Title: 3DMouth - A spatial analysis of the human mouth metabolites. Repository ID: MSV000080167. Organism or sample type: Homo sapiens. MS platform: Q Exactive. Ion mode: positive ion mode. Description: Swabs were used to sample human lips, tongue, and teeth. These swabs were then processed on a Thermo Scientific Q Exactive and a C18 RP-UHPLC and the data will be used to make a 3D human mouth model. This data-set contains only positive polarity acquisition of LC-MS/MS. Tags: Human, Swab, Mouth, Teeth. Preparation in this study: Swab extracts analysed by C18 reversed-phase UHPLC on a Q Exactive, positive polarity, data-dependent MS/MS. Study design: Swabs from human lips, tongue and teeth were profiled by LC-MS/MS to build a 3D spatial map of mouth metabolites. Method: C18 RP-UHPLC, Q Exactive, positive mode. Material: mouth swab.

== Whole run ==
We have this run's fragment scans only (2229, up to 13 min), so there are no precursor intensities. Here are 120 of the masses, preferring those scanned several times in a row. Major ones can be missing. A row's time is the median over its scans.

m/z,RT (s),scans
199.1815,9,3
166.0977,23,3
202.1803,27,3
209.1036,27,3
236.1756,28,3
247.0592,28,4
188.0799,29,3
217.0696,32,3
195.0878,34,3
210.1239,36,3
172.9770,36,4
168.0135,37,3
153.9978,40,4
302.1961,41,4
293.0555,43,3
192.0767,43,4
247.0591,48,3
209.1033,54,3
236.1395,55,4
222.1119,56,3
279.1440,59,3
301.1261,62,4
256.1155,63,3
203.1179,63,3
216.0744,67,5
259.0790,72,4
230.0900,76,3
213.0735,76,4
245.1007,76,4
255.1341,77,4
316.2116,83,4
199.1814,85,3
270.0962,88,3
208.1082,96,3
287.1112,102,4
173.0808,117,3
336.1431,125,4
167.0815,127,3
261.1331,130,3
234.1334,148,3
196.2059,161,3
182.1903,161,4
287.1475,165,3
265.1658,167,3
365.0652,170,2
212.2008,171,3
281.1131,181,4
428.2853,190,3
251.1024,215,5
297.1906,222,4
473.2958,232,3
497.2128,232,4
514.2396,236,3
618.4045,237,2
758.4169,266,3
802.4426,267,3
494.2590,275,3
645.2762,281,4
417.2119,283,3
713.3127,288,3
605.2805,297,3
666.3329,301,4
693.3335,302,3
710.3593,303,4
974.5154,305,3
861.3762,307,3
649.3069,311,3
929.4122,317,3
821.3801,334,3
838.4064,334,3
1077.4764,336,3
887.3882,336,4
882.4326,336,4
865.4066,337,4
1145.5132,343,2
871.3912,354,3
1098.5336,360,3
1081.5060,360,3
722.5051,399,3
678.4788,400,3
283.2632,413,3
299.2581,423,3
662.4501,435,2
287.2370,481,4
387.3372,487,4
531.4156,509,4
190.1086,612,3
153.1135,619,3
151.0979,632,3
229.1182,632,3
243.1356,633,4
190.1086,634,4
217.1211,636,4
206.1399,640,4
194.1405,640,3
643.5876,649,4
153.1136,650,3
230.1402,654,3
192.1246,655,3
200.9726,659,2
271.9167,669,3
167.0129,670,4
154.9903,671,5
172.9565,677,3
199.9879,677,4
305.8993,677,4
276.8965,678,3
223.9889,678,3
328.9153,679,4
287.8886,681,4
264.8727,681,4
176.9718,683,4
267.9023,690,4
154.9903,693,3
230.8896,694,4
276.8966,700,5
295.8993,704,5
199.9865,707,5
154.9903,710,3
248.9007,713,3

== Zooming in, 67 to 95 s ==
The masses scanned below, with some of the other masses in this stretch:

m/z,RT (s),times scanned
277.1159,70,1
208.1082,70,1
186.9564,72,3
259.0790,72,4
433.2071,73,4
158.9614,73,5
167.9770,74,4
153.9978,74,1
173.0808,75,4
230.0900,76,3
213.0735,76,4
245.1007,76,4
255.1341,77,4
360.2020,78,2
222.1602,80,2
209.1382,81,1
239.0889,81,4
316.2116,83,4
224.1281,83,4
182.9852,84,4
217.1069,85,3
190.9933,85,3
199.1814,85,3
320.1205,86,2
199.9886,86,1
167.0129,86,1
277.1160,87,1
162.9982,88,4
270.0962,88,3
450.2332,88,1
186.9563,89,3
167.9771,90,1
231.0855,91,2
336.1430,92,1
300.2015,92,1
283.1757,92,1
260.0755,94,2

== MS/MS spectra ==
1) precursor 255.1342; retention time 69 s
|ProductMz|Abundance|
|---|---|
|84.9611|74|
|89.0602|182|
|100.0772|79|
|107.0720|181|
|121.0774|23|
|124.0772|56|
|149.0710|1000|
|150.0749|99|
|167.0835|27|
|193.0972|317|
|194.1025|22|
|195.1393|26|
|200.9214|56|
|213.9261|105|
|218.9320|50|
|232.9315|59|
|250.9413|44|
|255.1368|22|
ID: [M+H]+ of C12H18N2O4; a weak lead is Cc1ccc(NC(=O)OCCOCCO)cc1N or something close to it.
Peak assignments:
- m/z 255.1368 C12H19N2O4+ precursor
- m/z 193.0972 C10H13N2O2+
- m/z 149.0710 C8H9N2O+
- m/z 124.0772 C7H10NO+
- m/z 107.0720 C4H11O3+
- m/z 100.0772 C5H10NO+
- m/z 89.0602 C4H9O2+
Structure candidates for C12H18N2O4 [M+H]+, most likely first:
- Cc1ccc(NC(=O)OCCOCCO)cc1N, p=39%
- Cc1ccc(N)cc1NC(=O)OCCOCCO, p=21%
- Cc1c(N)cccc1NC(=O)OCCOCCO, p=15%
- something else, p=25%

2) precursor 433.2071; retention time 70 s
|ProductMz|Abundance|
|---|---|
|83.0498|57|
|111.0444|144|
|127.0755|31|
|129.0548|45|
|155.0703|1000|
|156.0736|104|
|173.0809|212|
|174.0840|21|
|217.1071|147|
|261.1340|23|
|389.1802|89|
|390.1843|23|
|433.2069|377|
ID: Tentatively 1,4,7,14,17,20-hexaoxacyclohexacosane-8,13,21,26-tetrone, O=C1CCCCC(=O)OCCOCCOC(=O)CCCCC(=O)OCCOCCO1 (C20H32O10, [M+H]+).
Peak assignments:
- m/z 433.2069 C20H33O10+ precursor
- m/z 389.1802 C18H29O9+
- m/z 217.1071 C10H17O5+
- m/z 173.0809 C8H13O4+
- m/z 129.0548 C6H9O3+
- m/z 111.0444 C6H7O2+
- m/z 83.0498 C5H7O+
Structure candidates for C20H32O10 [M+H]+, most likely first:
- 1,4,7,14,17,20-hexaoxacyclohexacosane-8,13,21,26-tetrone, O=C1CCCCC(=O)OCCOCCOC(=O)CCCCC(=O)OCCOCCO1, p=67%
- something else, p=33%

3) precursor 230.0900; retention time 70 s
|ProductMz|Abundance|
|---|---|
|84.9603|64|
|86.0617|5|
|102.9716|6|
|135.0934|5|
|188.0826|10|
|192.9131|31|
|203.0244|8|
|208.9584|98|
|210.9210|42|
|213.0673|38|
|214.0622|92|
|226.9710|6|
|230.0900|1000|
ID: Ion formula C10H13N3NaO2+; adduct and structure open. This ion alone may not settle the call.

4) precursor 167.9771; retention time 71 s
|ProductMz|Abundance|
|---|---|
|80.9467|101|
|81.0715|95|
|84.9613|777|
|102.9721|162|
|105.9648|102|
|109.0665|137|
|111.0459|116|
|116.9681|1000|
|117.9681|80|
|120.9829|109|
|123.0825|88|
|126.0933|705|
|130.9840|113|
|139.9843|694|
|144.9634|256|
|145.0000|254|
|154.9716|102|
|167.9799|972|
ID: Reads as inorganic or metal-containing ion.

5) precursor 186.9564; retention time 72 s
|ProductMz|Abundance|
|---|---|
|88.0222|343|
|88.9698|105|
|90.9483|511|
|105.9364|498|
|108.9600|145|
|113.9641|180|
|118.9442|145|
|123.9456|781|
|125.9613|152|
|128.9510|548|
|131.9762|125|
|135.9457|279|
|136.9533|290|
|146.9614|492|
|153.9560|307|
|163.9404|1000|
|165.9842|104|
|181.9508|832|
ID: Reads as inorganic or metal-containing ion.

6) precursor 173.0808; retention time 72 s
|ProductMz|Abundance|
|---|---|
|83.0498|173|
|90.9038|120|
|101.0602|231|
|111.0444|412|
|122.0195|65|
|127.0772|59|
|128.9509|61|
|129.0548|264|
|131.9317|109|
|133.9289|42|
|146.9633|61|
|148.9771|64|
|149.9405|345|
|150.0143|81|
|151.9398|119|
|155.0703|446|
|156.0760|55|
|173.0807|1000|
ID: Ion formula probably C8H13O4+.
Peak assignments:
- m/z 173.0807 C8H13O4+ precursor
- m/z 129.0548 C6H9O3+
- m/z 127.0772 C7H11O2+
- m/z 111.0444 C6H7O2+
- m/z 101.0602 C5H9O2+
- m/z 83.0498 C5H7O+

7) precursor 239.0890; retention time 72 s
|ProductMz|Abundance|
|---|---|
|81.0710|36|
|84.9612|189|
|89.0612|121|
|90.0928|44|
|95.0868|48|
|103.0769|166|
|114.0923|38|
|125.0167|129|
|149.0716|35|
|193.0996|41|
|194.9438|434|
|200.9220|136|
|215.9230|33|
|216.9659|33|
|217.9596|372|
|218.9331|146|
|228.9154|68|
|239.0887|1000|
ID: Ion formula probably C10H16NaO5+. This ion alone may not settle the call.

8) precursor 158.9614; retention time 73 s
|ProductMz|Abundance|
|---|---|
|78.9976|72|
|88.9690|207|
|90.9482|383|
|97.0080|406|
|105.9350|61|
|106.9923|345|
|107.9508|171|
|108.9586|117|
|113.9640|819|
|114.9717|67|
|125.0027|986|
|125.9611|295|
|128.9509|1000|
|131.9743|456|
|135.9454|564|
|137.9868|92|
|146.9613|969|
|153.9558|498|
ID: Reads as salt cluster ion.

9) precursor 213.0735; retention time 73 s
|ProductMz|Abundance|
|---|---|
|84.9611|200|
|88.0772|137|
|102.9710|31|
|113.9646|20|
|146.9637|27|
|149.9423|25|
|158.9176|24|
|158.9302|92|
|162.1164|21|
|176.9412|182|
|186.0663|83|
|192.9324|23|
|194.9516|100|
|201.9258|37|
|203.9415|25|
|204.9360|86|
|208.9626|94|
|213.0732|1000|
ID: Ion formula probably C8H14NaO5+. A better scan would help confirm this.

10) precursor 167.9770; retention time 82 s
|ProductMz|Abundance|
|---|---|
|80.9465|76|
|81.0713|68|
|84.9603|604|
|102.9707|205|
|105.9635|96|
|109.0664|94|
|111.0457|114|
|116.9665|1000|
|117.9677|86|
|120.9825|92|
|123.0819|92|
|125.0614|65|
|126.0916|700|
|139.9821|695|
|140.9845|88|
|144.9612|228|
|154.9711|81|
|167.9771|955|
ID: Reads as inorganic or metal-containing ion.

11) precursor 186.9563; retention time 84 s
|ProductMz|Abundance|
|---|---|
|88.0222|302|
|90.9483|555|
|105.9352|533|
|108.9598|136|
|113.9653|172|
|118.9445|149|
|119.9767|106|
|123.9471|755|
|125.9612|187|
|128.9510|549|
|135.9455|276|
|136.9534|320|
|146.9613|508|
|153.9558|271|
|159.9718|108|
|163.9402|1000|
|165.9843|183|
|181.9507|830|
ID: Reads as inorganic or metal-containing ion.

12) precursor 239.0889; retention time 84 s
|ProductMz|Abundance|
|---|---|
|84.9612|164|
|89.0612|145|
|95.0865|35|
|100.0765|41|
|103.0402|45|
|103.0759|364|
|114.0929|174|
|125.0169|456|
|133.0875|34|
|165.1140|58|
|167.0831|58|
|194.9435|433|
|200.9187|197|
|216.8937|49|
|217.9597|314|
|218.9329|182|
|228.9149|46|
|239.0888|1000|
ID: Ion formula C10H16NaO5+; adduct and structure open. This ion alone may not settle the call. Some main peaks are unassigned, so the spectrum may be mixed.

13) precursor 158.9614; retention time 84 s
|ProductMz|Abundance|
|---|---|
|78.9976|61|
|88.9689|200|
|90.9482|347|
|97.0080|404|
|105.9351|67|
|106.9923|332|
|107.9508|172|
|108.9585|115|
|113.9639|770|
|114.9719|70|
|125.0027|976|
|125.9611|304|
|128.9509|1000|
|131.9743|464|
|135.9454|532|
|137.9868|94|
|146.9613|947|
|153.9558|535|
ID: Reads as salt cluster ion.

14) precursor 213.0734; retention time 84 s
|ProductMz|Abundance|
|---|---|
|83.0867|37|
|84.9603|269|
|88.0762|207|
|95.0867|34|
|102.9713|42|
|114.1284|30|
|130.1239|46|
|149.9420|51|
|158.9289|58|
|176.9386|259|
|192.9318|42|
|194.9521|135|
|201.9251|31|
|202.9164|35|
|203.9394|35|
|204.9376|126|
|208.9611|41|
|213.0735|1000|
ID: Ion formula probably C8H14NaO5+. A better scan would help confirm this.

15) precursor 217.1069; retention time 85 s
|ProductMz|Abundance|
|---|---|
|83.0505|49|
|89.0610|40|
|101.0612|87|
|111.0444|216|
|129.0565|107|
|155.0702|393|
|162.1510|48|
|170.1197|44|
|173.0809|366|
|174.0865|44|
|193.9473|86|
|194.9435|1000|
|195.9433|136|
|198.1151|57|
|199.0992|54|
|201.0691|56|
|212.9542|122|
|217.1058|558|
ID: Ion formula C10H17O5+; adduct and structure open. A better scan would help confirm this.

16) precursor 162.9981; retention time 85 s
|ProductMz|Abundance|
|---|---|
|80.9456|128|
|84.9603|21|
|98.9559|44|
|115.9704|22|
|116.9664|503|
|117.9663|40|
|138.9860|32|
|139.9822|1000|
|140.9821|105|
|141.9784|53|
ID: Reads as inorganic or metal-containing ion.

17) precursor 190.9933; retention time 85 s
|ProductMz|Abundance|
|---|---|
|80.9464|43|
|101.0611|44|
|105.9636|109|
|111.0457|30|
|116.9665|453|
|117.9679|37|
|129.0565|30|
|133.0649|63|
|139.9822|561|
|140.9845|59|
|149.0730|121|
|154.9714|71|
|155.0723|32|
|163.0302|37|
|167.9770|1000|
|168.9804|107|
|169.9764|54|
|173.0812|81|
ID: Reads as inorganic or metal-containing ion.

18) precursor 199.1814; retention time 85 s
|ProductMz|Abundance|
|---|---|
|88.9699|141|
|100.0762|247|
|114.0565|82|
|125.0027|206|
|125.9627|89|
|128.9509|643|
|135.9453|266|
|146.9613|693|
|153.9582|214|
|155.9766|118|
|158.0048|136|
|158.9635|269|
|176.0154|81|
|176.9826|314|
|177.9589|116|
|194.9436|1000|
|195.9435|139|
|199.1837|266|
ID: Ion formula probably C11H23N2O+. This spectrum alone may not be enough to confirm it. Some main peaks are unassigned, so the spectrum may be mixed.

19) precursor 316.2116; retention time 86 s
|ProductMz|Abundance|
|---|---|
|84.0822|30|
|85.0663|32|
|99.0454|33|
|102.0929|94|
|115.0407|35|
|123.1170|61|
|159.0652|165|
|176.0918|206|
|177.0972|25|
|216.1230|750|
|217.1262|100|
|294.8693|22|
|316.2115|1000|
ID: Tentatively COC(=O)CCC(=O)OCCN1C(C)(C)CC(O)CC1(C)C (C16H29NO5, [M+H]+).
Peak assignments:
- m/z 316.2115 C16H30NO5+ precursor
- m/z 216.1230 C10H18NO4+
- m/z 176.0918 C7H14NO4+
- m/z 159.0652 C7H11O4+
- m/z 123.1170 C9H15+
- m/z 115.0407 C5H7O3+
- m/z 102.0929 C5H12NO+
- m/z 99.0454 C5H7O2+
- m/z 85.0663 C5H9O+
Structure candidates for C16H29NO5 [M+H]+, most likely first:
- COC(=O)CCC(=O)OCCN1C(C)(C)CC(O)CC1(C)C, p=65%
- C=C(CC(=O)OC)OOCCN1C(C)(C)CC(O)CC1(C)C, p=6%
- COC(=O)CCC(=O)OCCN1C(C)(C)CCC(O)C1(C)C, p=3%
- something else, p=26%

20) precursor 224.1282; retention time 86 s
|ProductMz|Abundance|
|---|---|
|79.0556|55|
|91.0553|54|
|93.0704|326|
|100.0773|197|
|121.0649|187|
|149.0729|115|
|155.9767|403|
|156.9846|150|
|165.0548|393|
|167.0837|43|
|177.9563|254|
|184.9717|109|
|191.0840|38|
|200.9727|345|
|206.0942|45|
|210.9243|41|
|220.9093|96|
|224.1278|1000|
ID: Ion formula probably C12H18NO3+. A better scan would help confirm this.

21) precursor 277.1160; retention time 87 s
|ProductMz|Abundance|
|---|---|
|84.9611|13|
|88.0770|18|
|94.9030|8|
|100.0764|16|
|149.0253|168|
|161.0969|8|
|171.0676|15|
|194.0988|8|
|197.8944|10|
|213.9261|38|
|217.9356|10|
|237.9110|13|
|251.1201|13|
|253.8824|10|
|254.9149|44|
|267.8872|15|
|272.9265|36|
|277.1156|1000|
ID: [M+Na]+ of C12H18N2O4; a weak lead is Cc1ccc(NC(=O)OCCOCCO)cc1N or something close to it. This ion alone may not settle the call.
Peak assignments:
- m/z 277.1156 C12H18N2NaO4+ precursor
- m/z 171.0676 C8H11O4+
- m/z 161.0969 C11H13O+
- m/z 149.0253 C8H5O3+
- m/z 100.0764 C5H10NO+
- m/z 88.0770 C4H10NO+

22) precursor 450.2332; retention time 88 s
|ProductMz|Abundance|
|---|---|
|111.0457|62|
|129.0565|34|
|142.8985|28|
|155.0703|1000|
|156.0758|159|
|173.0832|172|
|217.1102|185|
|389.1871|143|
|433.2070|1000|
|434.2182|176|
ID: [M+NH4]+ of C20H32O10, probably 1,4,7,14,17,20-hexaoxacyclohexacosane-8,13,21,26-tetrone, O=C1CCCCC(=O)OCCOCCOC(=O)CCCCC(=O)OCCOCCO1. Class: Carboxylic acids and derivatives.
Peak assignments:
- m/z 433.2070 C20H33O10+
- m/z 173.0832 C8H13O4+
- m/z 111.0457 C6H7O2+
Structure candidates for C20H32O10 [M+NH4]+, most likely first:
- 1,4,7,14,17,20-hexaoxacyclohexacosane-8,13,21,26-tetrone, O=C1CCCCC(=O)OCCOCCOC(=O)CCCCC(=O)OCCOCCO1, p=73%
- something else, p=27%

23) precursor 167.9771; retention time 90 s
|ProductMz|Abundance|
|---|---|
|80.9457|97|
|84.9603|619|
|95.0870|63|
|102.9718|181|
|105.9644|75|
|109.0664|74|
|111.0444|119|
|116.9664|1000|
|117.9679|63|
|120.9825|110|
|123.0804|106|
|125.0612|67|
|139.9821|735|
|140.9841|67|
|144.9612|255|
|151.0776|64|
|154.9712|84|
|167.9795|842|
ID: Reads as inorganic or metal-containing ion.

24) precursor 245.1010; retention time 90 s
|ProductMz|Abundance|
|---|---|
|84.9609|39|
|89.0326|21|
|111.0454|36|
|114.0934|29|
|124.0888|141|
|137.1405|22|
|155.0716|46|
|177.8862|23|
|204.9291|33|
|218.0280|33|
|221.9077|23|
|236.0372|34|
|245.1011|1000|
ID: Ion formula probably C10H14N4NaO2+. A better scan would help confirm this.
Peak assignments:
- m/z 245.1011 C10H14N4NaO2+ precursor
- m/z 114.0934 C6H12NO+
- m/z 111.0454 C6H7O2+

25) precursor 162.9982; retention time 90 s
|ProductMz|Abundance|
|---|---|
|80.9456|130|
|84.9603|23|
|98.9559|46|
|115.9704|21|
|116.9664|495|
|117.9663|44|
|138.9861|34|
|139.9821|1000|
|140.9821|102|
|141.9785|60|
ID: Reads as inorganic or metal-containing ion.

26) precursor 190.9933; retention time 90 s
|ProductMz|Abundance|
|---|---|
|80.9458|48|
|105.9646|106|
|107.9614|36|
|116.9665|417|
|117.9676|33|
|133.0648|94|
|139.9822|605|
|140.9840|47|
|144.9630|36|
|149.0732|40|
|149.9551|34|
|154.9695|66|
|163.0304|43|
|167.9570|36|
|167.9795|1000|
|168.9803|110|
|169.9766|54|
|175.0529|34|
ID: Reads as inorganic or metal-containing ion.

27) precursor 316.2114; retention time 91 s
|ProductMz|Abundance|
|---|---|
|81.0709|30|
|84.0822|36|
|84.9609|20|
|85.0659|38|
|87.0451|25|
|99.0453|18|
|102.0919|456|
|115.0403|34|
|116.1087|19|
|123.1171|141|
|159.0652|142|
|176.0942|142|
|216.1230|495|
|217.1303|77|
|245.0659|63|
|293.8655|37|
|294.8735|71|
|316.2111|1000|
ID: Tentatively COC(=O)CCC(=O)OCCN1C(C)(C)CC(O)CC1(C)C (C16H29NO5, [M+H]+).
Peak assignments:
- m/z 316.2111 C16H30NO5+ precursor
- m/z 216.1230 C10H18NO4+
- m/z 176.0942 C7H14NO4+
- m/z 159.0652 C7H11O4+
- m/z 123.1171 C9H15+
- m/z 115.0403 C5H7O3+
- m/z 102.0919 C5H12NO+
- m/z 87.0451 C4H7O2+
- m/z 85.0659 C5H9O+
- m/z 84.0822 C5H10N+
- m/z 81.0709 C6H9+
Structure candidates for C16H29NO5 [M+H]+, most likely first:
- COC(=O)CCC(=O)OCCN1C(C)(C)CC(O)CC1(C)C, p=62%
- C=C(CC(=O)OC)OOCCN1C(C)(C)CC(O)CC1(C)C, p=6%
- COC(=O)CCC(=O)OCCN1C(C)(C)CCC(O)C1(C)C, p=3%
- something else, p=29%

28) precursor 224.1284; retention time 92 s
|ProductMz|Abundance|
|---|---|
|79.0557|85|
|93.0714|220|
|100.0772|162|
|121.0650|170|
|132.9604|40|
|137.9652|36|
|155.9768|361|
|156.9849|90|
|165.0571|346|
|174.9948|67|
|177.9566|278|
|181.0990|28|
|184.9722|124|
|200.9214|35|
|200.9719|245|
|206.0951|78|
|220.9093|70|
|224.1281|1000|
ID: Ion formula probably C12H18NO3+. A better scan would help confirm this.

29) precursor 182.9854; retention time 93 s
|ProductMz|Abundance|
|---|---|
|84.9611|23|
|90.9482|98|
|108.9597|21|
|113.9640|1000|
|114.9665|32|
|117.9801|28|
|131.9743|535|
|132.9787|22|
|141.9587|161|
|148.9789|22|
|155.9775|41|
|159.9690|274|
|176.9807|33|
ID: Reads as inorganic or metal-containing ion.

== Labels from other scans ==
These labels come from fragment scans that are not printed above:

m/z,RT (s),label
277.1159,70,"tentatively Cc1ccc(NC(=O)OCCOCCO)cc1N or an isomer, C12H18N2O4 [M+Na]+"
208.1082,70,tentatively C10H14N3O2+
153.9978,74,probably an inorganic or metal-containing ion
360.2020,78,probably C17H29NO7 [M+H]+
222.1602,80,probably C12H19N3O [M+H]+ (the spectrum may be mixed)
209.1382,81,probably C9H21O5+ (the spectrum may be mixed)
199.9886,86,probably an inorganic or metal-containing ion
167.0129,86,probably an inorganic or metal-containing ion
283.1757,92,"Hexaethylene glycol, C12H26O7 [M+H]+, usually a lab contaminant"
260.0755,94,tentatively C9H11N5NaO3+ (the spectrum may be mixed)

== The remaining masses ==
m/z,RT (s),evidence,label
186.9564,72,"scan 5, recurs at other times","probably an inorganic or metal-containing ion (perhaps background, or a peak's tail)"
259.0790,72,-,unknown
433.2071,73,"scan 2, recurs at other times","tentatively 1,4,7,14,17,20-hexaoxacyclohexacosane-8,13,21,26-tetrone, C20H32O10 [M+H]+, usually a lab contaminant (perhaps background, or a peak's tail)"
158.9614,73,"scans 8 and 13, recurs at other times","probably a salt cluster ion (perhaps background, or a peak's tail)"
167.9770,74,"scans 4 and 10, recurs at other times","probably an inorganic or metal-containing ion (perhaps background, or a peak's tail)"
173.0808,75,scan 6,tentatively C8H13O4+
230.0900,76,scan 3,probably C10H13N3NaO2+
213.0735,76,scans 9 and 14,tentatively C8H14NaO5+
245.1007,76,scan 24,tentatively C10H14N4NaO2+
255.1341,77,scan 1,"tentatively Cc1ccc(NC(=O)OCCOCCO)cc1N or an isomer, C12H18N2O4 [M+H]+"
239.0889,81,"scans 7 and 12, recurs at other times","tentatively C10H16NaO5+ (perhaps background, or a peak's tail)"
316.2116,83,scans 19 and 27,"tentatively COC(=O)CCC(=O)OCCN1C(C)(C)CC(O)CC1(C)C, C16H29NO5 [M+H]+, usually a lab contaminant"
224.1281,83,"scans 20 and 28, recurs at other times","tentatively C12H18NO3+ (perhaps background, or a peak's tail)"
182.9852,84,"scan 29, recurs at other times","probably an inorganic or metal-containing ion (perhaps background, or a peak's tail)"
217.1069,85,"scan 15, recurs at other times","probably C10H17O5+ (perhaps background, or a peak's tail)"
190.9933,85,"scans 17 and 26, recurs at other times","probably an inorganic or metal-containing ion (perhaps background, or a peak's tail)"
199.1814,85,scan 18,tentatively C11H23N2O+ (the spectrum may be mixed)
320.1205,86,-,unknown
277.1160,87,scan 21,"tentatively Cc1ccc(NC(=O)OCCOCCO)cc1N or an isomer, C12H18N2O4 [M+Na]+"
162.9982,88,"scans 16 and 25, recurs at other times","probably an inorganic or metal-containing ion (perhaps background, or a peak's tail)"
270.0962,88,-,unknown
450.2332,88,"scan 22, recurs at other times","likely 1,4,7,14,17,20-hexaoxacyclohexacosane-8,13,21,26-tetrone, C20H32O10 [M+NH4]+, usually a lab contaminant (perhaps background, or a peak's tail)"
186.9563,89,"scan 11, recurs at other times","probably an inorganic or metal-containing ion (perhaps background, or a peak's tail)"
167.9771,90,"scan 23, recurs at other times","probably an inorganic or metal-containing ion (perhaps background, or a peak's tail)"
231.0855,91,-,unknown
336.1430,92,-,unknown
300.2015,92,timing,"probably [M+NH4]+ of the molecule that gives 283.1757 (Hexaethylene glycol), usually a lab contaminant"

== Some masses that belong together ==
- At 92 s, 2 masses probably come from one molecule, Hexaethylene glycol (C12H26O7), usually a lab contaminant: 283.1757 [M+H]+ and 300.2015 [M+NH4]+.